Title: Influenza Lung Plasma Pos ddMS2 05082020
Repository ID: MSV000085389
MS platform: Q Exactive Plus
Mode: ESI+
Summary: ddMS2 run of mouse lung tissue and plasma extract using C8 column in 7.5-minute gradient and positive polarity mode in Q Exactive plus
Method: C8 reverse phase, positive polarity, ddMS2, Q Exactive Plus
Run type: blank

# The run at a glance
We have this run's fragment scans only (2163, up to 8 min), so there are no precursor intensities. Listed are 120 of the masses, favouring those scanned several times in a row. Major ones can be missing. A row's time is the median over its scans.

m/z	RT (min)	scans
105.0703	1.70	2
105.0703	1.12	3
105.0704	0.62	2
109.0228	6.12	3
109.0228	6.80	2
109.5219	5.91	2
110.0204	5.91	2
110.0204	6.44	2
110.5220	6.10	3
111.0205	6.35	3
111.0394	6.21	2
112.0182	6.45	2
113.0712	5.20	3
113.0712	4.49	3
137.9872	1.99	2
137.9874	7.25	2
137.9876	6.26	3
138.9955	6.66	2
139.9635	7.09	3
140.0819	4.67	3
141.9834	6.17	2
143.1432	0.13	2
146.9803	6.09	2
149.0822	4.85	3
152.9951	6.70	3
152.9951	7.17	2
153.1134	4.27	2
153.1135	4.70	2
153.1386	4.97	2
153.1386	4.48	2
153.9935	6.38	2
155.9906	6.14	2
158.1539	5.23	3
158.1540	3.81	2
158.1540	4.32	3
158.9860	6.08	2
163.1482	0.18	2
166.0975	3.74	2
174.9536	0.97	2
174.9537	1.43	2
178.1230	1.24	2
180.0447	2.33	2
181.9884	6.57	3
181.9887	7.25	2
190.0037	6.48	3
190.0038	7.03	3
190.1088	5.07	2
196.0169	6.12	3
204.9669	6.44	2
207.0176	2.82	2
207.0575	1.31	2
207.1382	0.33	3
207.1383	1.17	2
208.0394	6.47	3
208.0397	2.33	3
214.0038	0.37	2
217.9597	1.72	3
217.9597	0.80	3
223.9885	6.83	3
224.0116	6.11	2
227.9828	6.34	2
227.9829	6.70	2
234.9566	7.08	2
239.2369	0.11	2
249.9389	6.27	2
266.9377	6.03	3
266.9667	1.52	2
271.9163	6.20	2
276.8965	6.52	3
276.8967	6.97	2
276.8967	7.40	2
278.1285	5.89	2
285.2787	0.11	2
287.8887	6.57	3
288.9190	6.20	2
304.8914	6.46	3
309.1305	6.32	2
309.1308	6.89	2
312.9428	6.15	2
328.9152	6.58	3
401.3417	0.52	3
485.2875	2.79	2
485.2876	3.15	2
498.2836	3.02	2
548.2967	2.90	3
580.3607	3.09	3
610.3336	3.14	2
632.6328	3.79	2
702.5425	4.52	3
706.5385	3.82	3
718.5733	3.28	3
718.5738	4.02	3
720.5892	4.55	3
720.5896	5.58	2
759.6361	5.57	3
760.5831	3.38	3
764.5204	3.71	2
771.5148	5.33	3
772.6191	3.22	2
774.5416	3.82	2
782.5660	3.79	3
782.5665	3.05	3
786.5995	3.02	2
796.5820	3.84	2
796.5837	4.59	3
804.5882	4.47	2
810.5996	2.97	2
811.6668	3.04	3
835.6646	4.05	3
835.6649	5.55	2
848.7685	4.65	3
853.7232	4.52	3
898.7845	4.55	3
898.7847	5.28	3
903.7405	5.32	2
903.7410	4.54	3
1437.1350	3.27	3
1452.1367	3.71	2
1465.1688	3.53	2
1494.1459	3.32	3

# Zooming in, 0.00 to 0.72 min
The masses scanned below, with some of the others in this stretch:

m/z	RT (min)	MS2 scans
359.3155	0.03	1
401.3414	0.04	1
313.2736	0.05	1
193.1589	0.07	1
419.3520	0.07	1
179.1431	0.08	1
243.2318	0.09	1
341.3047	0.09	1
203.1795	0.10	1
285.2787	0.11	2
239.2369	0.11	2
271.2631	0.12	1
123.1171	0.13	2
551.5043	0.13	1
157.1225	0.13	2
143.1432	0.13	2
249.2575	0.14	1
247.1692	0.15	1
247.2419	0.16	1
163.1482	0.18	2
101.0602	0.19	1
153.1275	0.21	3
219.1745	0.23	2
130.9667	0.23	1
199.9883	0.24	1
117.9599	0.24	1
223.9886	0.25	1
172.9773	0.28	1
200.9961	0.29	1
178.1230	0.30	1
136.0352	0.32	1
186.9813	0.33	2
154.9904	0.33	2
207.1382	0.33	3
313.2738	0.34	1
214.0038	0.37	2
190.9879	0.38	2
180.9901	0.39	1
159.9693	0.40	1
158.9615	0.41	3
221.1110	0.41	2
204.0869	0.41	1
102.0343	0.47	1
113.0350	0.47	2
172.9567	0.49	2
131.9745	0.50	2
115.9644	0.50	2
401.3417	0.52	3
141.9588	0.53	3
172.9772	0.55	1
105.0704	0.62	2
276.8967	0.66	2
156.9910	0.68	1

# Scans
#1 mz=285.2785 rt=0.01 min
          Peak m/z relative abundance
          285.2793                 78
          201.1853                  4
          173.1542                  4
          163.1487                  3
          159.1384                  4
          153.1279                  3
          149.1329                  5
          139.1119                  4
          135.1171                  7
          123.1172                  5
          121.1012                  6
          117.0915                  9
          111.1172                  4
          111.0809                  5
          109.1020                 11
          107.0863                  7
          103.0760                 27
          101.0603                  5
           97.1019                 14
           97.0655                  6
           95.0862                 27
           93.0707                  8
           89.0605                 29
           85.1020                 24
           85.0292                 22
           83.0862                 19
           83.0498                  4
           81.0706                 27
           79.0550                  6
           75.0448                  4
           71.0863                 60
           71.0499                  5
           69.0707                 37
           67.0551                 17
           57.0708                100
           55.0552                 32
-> Tentatively stearic acid, CCCCCCCCCCCCCCCCCC(=O)O or a related isomer (C18H36O2, [M+H]+). Estimated probability 0.51. Class: Fatty Acyls.
Fragment ions:
- 55.0552 = C4H7+
- 57.0708 = C4H9+
- 67.0551 = C5H7+
- 69.0707 = C5H9+
- 71.0499 = C4H7O+
- 71.0863 = C5H11+
- 79.0550 = C6H7+
- 81.0706 = C6H9+
- 83.0498 = C5H7O+
- 83.0862 = C6H11+
- 85.1020 = C6H13+
- 93.0707 = C7H9+
- 95.0862 = C7H11+
- 97.0655 = C6H9O+
- 97.1019 = C7H13+
- 101.0603 = C5H9O2+
- 103.0760 = C5H11O2+
- 107.0863 = C8H11+
- 109.1020 = C8H13+
- 111.0809 = C7H11O+
- 117.0915 = C6H13O2+
- 121.1012 = C9H13+
- 123.1172 = C9H15+
- 135.1171 = C10H15+
- 149.1329 = C11H17+
- 201.1853 = C12H25O2+ loss of C6H12
- 285.2793 = C18H37O2+ (precursor)

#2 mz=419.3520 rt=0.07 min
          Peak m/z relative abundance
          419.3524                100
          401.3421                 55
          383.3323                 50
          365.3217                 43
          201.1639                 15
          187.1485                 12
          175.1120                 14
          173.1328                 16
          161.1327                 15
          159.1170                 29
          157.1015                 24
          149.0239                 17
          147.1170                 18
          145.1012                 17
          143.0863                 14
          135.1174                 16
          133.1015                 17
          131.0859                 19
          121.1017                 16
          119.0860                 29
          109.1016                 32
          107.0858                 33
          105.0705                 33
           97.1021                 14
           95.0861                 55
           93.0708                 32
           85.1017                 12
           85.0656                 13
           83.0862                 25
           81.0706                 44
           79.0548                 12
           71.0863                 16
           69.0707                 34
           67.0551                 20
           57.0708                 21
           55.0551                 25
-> C27H47O3+; most likely C27H46O3 as [M+H]+. No structure assigned. Estimated probability 0.84. Class: Steroids and steroid derivatives.
Fragment ions:
- 55.0551 = C4H7+
- 57.0708 = C4H9+
- 67.0551 = C5H7+
- 69.0707 = C5H9+
- 71.0863 = C5H11+
- 79.0548 = C6H7+
- 81.0706 = C6H9+
- 83.0862 = C6H11+
- 85.0656 = C5H9O+
- 85.1017 = C6H13+
- 93.0708 = C7H9+
- 95.0861 = C7H11+
- 97.1021 = C7H13+
- 105.0705 = C8H9+
- 107.0858 = C8H11+
- 109.1016 = C8H13+
- 119.0860 = C9H11+
- 121.1017 = C9H13+
- 131.0859 = C10H11+
- 133.1015 = C10H13+
- 135.1174 = C10H15+
- 143.0863 = C11H11+
- 145.1012 = C11H13+
- 147.1170 = C11H15+
- 157.1015 = C12H13+
- 159.1170 = C12H15+
- 161.1327 = C12H17+
- 173.1328 = C13H17+
- 175.1120 = C12H15O+
- 187.1485 = C14H19+
- 365.3217 = C27H41+ loss of 3 H2O
- 383.3323 = C27H43O+ loss of 2 H2O
- 401.3421 = C27H45O2+ loss of H2O
- 419.3524 = C27H47O3+ (precursor)

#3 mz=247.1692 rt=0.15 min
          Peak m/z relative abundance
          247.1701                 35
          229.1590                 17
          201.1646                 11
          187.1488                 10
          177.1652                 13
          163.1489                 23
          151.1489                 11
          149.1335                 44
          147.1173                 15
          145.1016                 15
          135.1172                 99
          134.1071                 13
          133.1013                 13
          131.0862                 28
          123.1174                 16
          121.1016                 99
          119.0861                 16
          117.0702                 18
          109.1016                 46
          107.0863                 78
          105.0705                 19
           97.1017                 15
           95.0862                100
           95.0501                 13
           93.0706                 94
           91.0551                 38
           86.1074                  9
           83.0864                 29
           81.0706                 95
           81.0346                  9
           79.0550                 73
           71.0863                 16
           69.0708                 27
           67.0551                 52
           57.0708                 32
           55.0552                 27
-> Level 3: related to FA 18:4, with -C2H6 (-30.0470 Da). Ion C16H23O2+, neutral C16H22O2. The formula is firmer than the structure.
Fragment ions:
- 55.0552 = C4H7+
- 57.0708 = C4H9+
- 67.0551 = C5H7+
- 69.0708 = C5H9+
- 71.0863 = C5H11+
- 79.0550 = C6H7+
- 81.0346 = C5H5O+
- 81.0706 = C6H9+
- 83.0864 = C6H11+
- 91.0551 = C7H7+
- 93.0706 = C7H9+
- 95.0501 = C6H7O+
- 95.0862 = C7H11+
- 97.1017 = C7H13+
- 105.0705 = C8H9+
- 107.0863 = C8H11+
- 109.1016 = C8H13+
- 117.0702 = C9H9+
- 119.0861 = C9H11+
- 121.1016 = C9H13+
- 123.1174 = C9H15+
- 131.0862 = C10H11+
- 133.1013 = C10H13+
- 135.1172 = C10H15+
- 145.1016 = C11H13+
- 147.1173 = C11H15+
- 149.1335 = C11H17+ loss of C5H6O2
- 163.1489 = C12H19+ loss of C4H4O2
- 247.1701 = C16H23O2+ (precursor)

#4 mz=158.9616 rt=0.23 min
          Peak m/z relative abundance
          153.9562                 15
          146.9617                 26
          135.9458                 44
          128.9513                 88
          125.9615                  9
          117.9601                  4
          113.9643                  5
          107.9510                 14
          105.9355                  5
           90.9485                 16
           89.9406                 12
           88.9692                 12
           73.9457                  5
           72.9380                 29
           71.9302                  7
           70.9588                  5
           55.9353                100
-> Reads as salt cluster ion. Estimated probability 0.80.

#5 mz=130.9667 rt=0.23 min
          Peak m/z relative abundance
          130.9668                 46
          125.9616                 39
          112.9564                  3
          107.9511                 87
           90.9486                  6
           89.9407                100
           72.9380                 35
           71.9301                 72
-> Reads as inorganic or metal-containing ion. Estimated probability 0.80.

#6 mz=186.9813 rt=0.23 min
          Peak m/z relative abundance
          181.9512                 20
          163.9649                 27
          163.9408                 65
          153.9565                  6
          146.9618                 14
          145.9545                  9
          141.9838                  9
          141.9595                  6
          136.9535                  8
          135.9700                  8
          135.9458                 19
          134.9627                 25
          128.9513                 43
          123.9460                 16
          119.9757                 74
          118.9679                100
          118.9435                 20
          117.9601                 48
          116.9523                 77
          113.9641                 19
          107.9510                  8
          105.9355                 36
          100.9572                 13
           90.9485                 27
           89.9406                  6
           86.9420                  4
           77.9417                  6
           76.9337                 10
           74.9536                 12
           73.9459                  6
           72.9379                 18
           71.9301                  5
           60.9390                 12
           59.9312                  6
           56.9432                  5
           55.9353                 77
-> Reads as inorganic or metal-containing ion. Estimated probability 0.80.

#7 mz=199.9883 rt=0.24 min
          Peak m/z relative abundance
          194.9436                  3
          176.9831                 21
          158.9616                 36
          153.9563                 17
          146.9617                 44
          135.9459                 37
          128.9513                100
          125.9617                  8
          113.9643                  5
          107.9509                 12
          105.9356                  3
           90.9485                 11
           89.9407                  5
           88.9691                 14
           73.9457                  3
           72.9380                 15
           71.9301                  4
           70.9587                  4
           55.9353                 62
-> Reads as inorganic or metal-containing ion. Estimated probability 0.80.

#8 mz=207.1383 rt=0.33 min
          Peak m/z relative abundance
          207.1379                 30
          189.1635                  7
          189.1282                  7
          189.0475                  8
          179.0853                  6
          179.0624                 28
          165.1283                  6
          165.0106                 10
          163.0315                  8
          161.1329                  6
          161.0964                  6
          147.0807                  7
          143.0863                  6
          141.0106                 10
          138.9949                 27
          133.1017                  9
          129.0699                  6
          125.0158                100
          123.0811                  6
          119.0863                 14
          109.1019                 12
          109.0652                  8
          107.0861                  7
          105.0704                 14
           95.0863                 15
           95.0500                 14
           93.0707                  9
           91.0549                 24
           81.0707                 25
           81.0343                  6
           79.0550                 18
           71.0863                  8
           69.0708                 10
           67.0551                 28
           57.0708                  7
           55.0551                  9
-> Ion formula C13H19O2+; adduct and structure open. A better scan would help confirm this.

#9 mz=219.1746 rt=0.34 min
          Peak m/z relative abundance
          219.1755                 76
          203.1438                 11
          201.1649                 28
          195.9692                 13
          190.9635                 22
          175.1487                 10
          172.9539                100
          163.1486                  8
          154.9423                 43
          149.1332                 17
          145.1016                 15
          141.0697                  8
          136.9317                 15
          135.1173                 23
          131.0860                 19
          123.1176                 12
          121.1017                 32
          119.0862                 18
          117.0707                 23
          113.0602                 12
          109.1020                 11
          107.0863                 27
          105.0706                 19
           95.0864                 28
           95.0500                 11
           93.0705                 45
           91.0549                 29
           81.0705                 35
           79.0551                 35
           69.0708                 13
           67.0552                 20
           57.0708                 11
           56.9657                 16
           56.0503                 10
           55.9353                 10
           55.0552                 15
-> Ion formula C15H23O+; adduct and structure open. Estimated probability 0.99.
Fragment ions:
- 55.0552 = C4H7+
- 57.0708 = C4H9+
- 67.0552 = C5H7+
- 69.0708 = C5H9+
- 79.0551 = C6H7+
- 81.0705 = C6H9+
- 91.0549 = C7H7+
- 93.0705 = C7H9+
- 95.0500 = C6H7O+
- 95.0864 = C7H11+
- 105.0706 = C8H9+
- 107.0863 = C8H11+
- 109.1020 = C8H13+
- 117.0707 = C9H9+
- 119.0862 = C9H11+
- 121.1017 = C9H13+ loss of C6H10O
- 123.1176 = C9H15+ loss of C6H8O
- 131.0860 = C10H11+ loss of C5H12O
- 135.1173 = C10H15+ loss of C5H8O
- 145.1016 = C11H13+ loss of C4H10O
- 149.1332 = C11H17+ loss of C4H6O
- 163.1486 = C12H19+ loss of C3H4O
- 175.1487 = C13H19+ loss of C2H4O
- 201.1649 = C15H21+ loss of H2O
- 203.1438 = C14H19O+ loss of CH4
- 219.1755 = C15H23O+ (precursor)

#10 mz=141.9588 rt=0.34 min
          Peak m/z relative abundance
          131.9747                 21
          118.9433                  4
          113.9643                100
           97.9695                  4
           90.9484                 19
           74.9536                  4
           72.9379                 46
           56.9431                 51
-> Reads as inorganic or metal-containing ion. Estimated probability 0.80.

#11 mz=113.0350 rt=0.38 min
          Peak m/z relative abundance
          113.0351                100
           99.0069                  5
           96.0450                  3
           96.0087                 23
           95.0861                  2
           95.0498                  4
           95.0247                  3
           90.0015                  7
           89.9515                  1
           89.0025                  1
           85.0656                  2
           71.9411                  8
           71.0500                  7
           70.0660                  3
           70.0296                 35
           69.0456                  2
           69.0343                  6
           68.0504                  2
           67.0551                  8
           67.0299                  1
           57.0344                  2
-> Likely Uracil, O=c1cc[nH]c(=O)[nH]1 (C4H4N2O2, [M+H]+). A better scan would help confirm this. Estimated probability 0.78.
Chance of each structure for C4H4N2O2 [M+H]+:
- Uracil, O=c1cc[nH]c(=O)[nH]1: 0.78
- something else: 0.22
Fragment ions:
- 57.0344 = C3H5O+ loss of CN2O
- 69.0456 = C3H5N2+ loss of CO2
- 70.0296 = C3H4NO+ loss of HNCO
- 95.0247 = C4H3N2O+ loss of H2O
- 96.0087 = C4H2NO2+ loss of NH3
- 113.0351 = C4H5N2O2+ (precursor)

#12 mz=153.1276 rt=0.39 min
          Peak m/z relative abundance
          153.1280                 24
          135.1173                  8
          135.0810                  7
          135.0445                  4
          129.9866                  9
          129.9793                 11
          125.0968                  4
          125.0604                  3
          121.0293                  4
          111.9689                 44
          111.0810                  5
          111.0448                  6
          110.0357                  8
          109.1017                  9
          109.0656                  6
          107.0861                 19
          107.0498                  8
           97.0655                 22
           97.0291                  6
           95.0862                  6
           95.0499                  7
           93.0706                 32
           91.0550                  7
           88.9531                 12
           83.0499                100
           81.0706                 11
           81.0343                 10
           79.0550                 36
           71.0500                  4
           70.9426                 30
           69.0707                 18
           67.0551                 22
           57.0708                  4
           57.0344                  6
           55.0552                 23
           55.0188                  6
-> Tentatively 2,4-Decadienal, CCCCCC=CC=CC=O or a related isomer (C10H16O, [M+H]+). Estimated probability 0.54.
Fragment ions:
- 55.0188 = C3H3O+ loss of C7H14
- 55.0552 = C4H7+ loss of C6H10O
- 57.0344 = C3H5O+ loss of C7H12
- 67.0551 = C5H7+ loss of C5H10O
- 69.0707 = C5H9+ loss of C5H8O
- 79.0550 = C6H7+ loss of C4H10O
- 81.0343 = C5H5O+ loss of C5H12
- 81.0706 = C6H9+ loss of C4H8O
- 83.0499 = C5H7O+ loss of C5H10
- 91.0550 = C7H7+
- 93.0706 = C7H9+ loss of C3H8O
- 95.0499 = C6H7O+ loss of C4H10
- 95.0862 = C7H11+ loss of C3H6O
- 97.0655 = C6H9O+ loss of C4H8
- 107.0861 = C8H11+ loss of C2H6O
- 109.0656 = C7H9O+ loss of C3H8
- 109.1017 = C8H13+ loss of C2H4O
- 111.0810 = C7H11O+ loss of C3H6
- 135.1173 = C10H15+ loss of H2O
- 153.1280 = C10H17O+ (precursor)

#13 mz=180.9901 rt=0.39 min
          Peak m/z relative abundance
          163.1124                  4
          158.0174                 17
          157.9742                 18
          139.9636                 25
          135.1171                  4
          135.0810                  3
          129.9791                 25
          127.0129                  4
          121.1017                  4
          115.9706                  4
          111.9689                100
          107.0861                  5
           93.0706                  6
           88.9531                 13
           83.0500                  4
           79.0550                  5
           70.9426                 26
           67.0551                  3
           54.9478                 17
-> Reads as inorganic or metal-containing ion. Estimated probability 0.80.

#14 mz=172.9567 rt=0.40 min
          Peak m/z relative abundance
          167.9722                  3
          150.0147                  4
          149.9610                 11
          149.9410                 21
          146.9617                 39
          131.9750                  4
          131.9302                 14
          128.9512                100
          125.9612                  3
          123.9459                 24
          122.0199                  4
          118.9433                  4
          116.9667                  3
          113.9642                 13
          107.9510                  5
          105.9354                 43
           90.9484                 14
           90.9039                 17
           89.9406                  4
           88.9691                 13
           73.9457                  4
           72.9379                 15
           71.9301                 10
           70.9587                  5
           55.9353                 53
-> Reads as inorganic or metal-containing ion. Estimated probability 0.80.

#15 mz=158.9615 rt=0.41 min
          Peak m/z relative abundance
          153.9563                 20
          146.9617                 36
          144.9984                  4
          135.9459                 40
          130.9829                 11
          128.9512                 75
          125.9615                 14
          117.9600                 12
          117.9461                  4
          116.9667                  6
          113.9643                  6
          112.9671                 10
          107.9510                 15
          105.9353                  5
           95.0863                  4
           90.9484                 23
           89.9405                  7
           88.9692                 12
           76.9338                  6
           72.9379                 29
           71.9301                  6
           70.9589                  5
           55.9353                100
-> Reads as salt cluster ion. Estimated probability 0.80.

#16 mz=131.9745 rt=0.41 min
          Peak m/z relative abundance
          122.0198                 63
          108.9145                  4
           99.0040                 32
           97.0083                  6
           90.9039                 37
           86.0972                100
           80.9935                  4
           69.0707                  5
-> No annotation.

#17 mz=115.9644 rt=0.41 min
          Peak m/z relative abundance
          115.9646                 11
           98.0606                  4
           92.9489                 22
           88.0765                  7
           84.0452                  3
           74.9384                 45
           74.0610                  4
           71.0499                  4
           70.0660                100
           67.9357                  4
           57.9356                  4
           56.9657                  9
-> Reads as nickel adduct ion (NiC2H4NO+). Estimated probability 0.82.

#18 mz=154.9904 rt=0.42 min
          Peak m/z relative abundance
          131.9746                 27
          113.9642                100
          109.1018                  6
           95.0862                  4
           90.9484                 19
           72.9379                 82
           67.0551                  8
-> Reads as inorganic or metal-containing ion. Estimated probability 0.80.

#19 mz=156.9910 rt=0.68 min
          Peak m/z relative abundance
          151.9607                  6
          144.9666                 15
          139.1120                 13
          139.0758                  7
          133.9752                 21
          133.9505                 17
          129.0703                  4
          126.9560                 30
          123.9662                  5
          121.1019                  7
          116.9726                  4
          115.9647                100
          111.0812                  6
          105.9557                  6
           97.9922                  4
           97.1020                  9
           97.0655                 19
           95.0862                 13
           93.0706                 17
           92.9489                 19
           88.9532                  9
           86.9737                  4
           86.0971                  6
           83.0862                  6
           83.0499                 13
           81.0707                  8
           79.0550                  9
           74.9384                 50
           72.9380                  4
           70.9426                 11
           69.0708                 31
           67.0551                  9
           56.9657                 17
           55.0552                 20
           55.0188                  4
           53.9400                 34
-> Reads as inorganic or metal-containing ion. Estimated probability 0.80.

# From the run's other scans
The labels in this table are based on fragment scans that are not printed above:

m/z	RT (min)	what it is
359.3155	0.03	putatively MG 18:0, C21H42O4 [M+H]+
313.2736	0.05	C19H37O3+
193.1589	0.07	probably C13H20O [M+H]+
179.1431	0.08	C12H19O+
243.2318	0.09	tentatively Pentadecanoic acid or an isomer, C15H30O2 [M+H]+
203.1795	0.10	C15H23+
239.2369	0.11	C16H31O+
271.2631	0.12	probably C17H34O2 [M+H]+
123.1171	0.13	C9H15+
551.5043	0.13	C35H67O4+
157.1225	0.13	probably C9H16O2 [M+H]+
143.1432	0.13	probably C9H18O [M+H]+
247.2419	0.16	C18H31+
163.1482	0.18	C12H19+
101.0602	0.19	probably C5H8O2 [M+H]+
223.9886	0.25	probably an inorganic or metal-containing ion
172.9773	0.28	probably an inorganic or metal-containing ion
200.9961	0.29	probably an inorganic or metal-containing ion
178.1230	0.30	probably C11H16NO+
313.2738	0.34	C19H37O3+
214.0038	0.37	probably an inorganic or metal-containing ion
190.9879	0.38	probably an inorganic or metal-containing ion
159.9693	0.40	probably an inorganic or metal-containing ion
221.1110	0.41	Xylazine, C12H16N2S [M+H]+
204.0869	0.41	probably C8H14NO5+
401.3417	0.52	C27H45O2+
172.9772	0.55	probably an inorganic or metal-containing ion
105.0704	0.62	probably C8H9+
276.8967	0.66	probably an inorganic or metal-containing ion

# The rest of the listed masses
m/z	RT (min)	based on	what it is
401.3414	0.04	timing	probably [M+H-H2O]+ of the molecule that gives 419.3520 (C27H46O3)
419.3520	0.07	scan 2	probably C27H46O3 [M+H]+
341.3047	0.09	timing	probably [M+H-H2O]+ of the molecule that gives 359.3155 (putatively MG 18:0)
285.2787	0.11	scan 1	tentatively stearic acid or an isomer, C18H36O2 [M+H]+
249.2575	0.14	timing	probably [M+H-2H2O]+ of the molecule that gives 285.2787 (tentatively stearic acid or an isomer)
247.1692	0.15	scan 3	C16H23O2+
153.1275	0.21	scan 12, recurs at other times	tentatively 2,4-Decadienal or an isomer, C10H16O [M+H]+ (perhaps background, or a peak's tail)
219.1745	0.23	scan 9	C15H23O+
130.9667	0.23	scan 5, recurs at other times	probably an inorganic or metal-containing ion (perhaps background, or a peak's tail)
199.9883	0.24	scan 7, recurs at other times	probably an inorganic or metal-containing ion (perhaps background, or a peak's tail)
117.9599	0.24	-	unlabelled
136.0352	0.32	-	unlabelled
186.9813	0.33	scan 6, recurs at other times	probably an inorganic or metal-containing ion (perhaps background, or a peak's tail)
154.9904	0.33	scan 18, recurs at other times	probably an inorganic or metal-containing ion (perhaps background, or a peak's tail)
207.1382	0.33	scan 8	probably C13H19O2+
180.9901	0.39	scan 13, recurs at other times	probably an inorganic or metal-containing ion (perhaps background, or a peak's tail)
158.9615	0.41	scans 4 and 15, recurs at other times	probably a salt cluster ion (perhaps background, or a peak's tail)
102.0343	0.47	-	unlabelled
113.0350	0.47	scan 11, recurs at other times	likely Uracil, C4H4N2O2 [M+H]+ (perhaps background, or a peak's tail)
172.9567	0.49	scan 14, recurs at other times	probably an inorganic or metal-containing ion (perhaps background, or a peak's tail)
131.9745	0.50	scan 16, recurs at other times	unlabelled (perhaps background, or a peak's tail)
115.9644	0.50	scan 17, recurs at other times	probably a nickel adduct ion (perhaps background, or a peak's tail)
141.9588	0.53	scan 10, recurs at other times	probably an inorganic or metal-containing ion (perhaps background, or a peak's tail)
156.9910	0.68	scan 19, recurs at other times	probably an inorganic or metal-containing ion (perhaps background, or a peak's tail)

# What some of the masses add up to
- At 0.03 min, 2 masses probably come from one molecule, putatively MG 18:0 (C21H42O4): 359.3155 [M+H]+ and 341.3047 [M+H-H2O]+.
- At 0.07 min, 2 masses probably come from one molecule, C27H46O3: 419.3520 [M+H]+ and 401.3414 [M+H-H2O]+.
- At 0.11 min, 2 masses probably come from one molecule, tentatively stearic acid or an isomer (C18H36O2): 285.2787 [M+H]+ and 249.2575 [M+H-2H2O]+.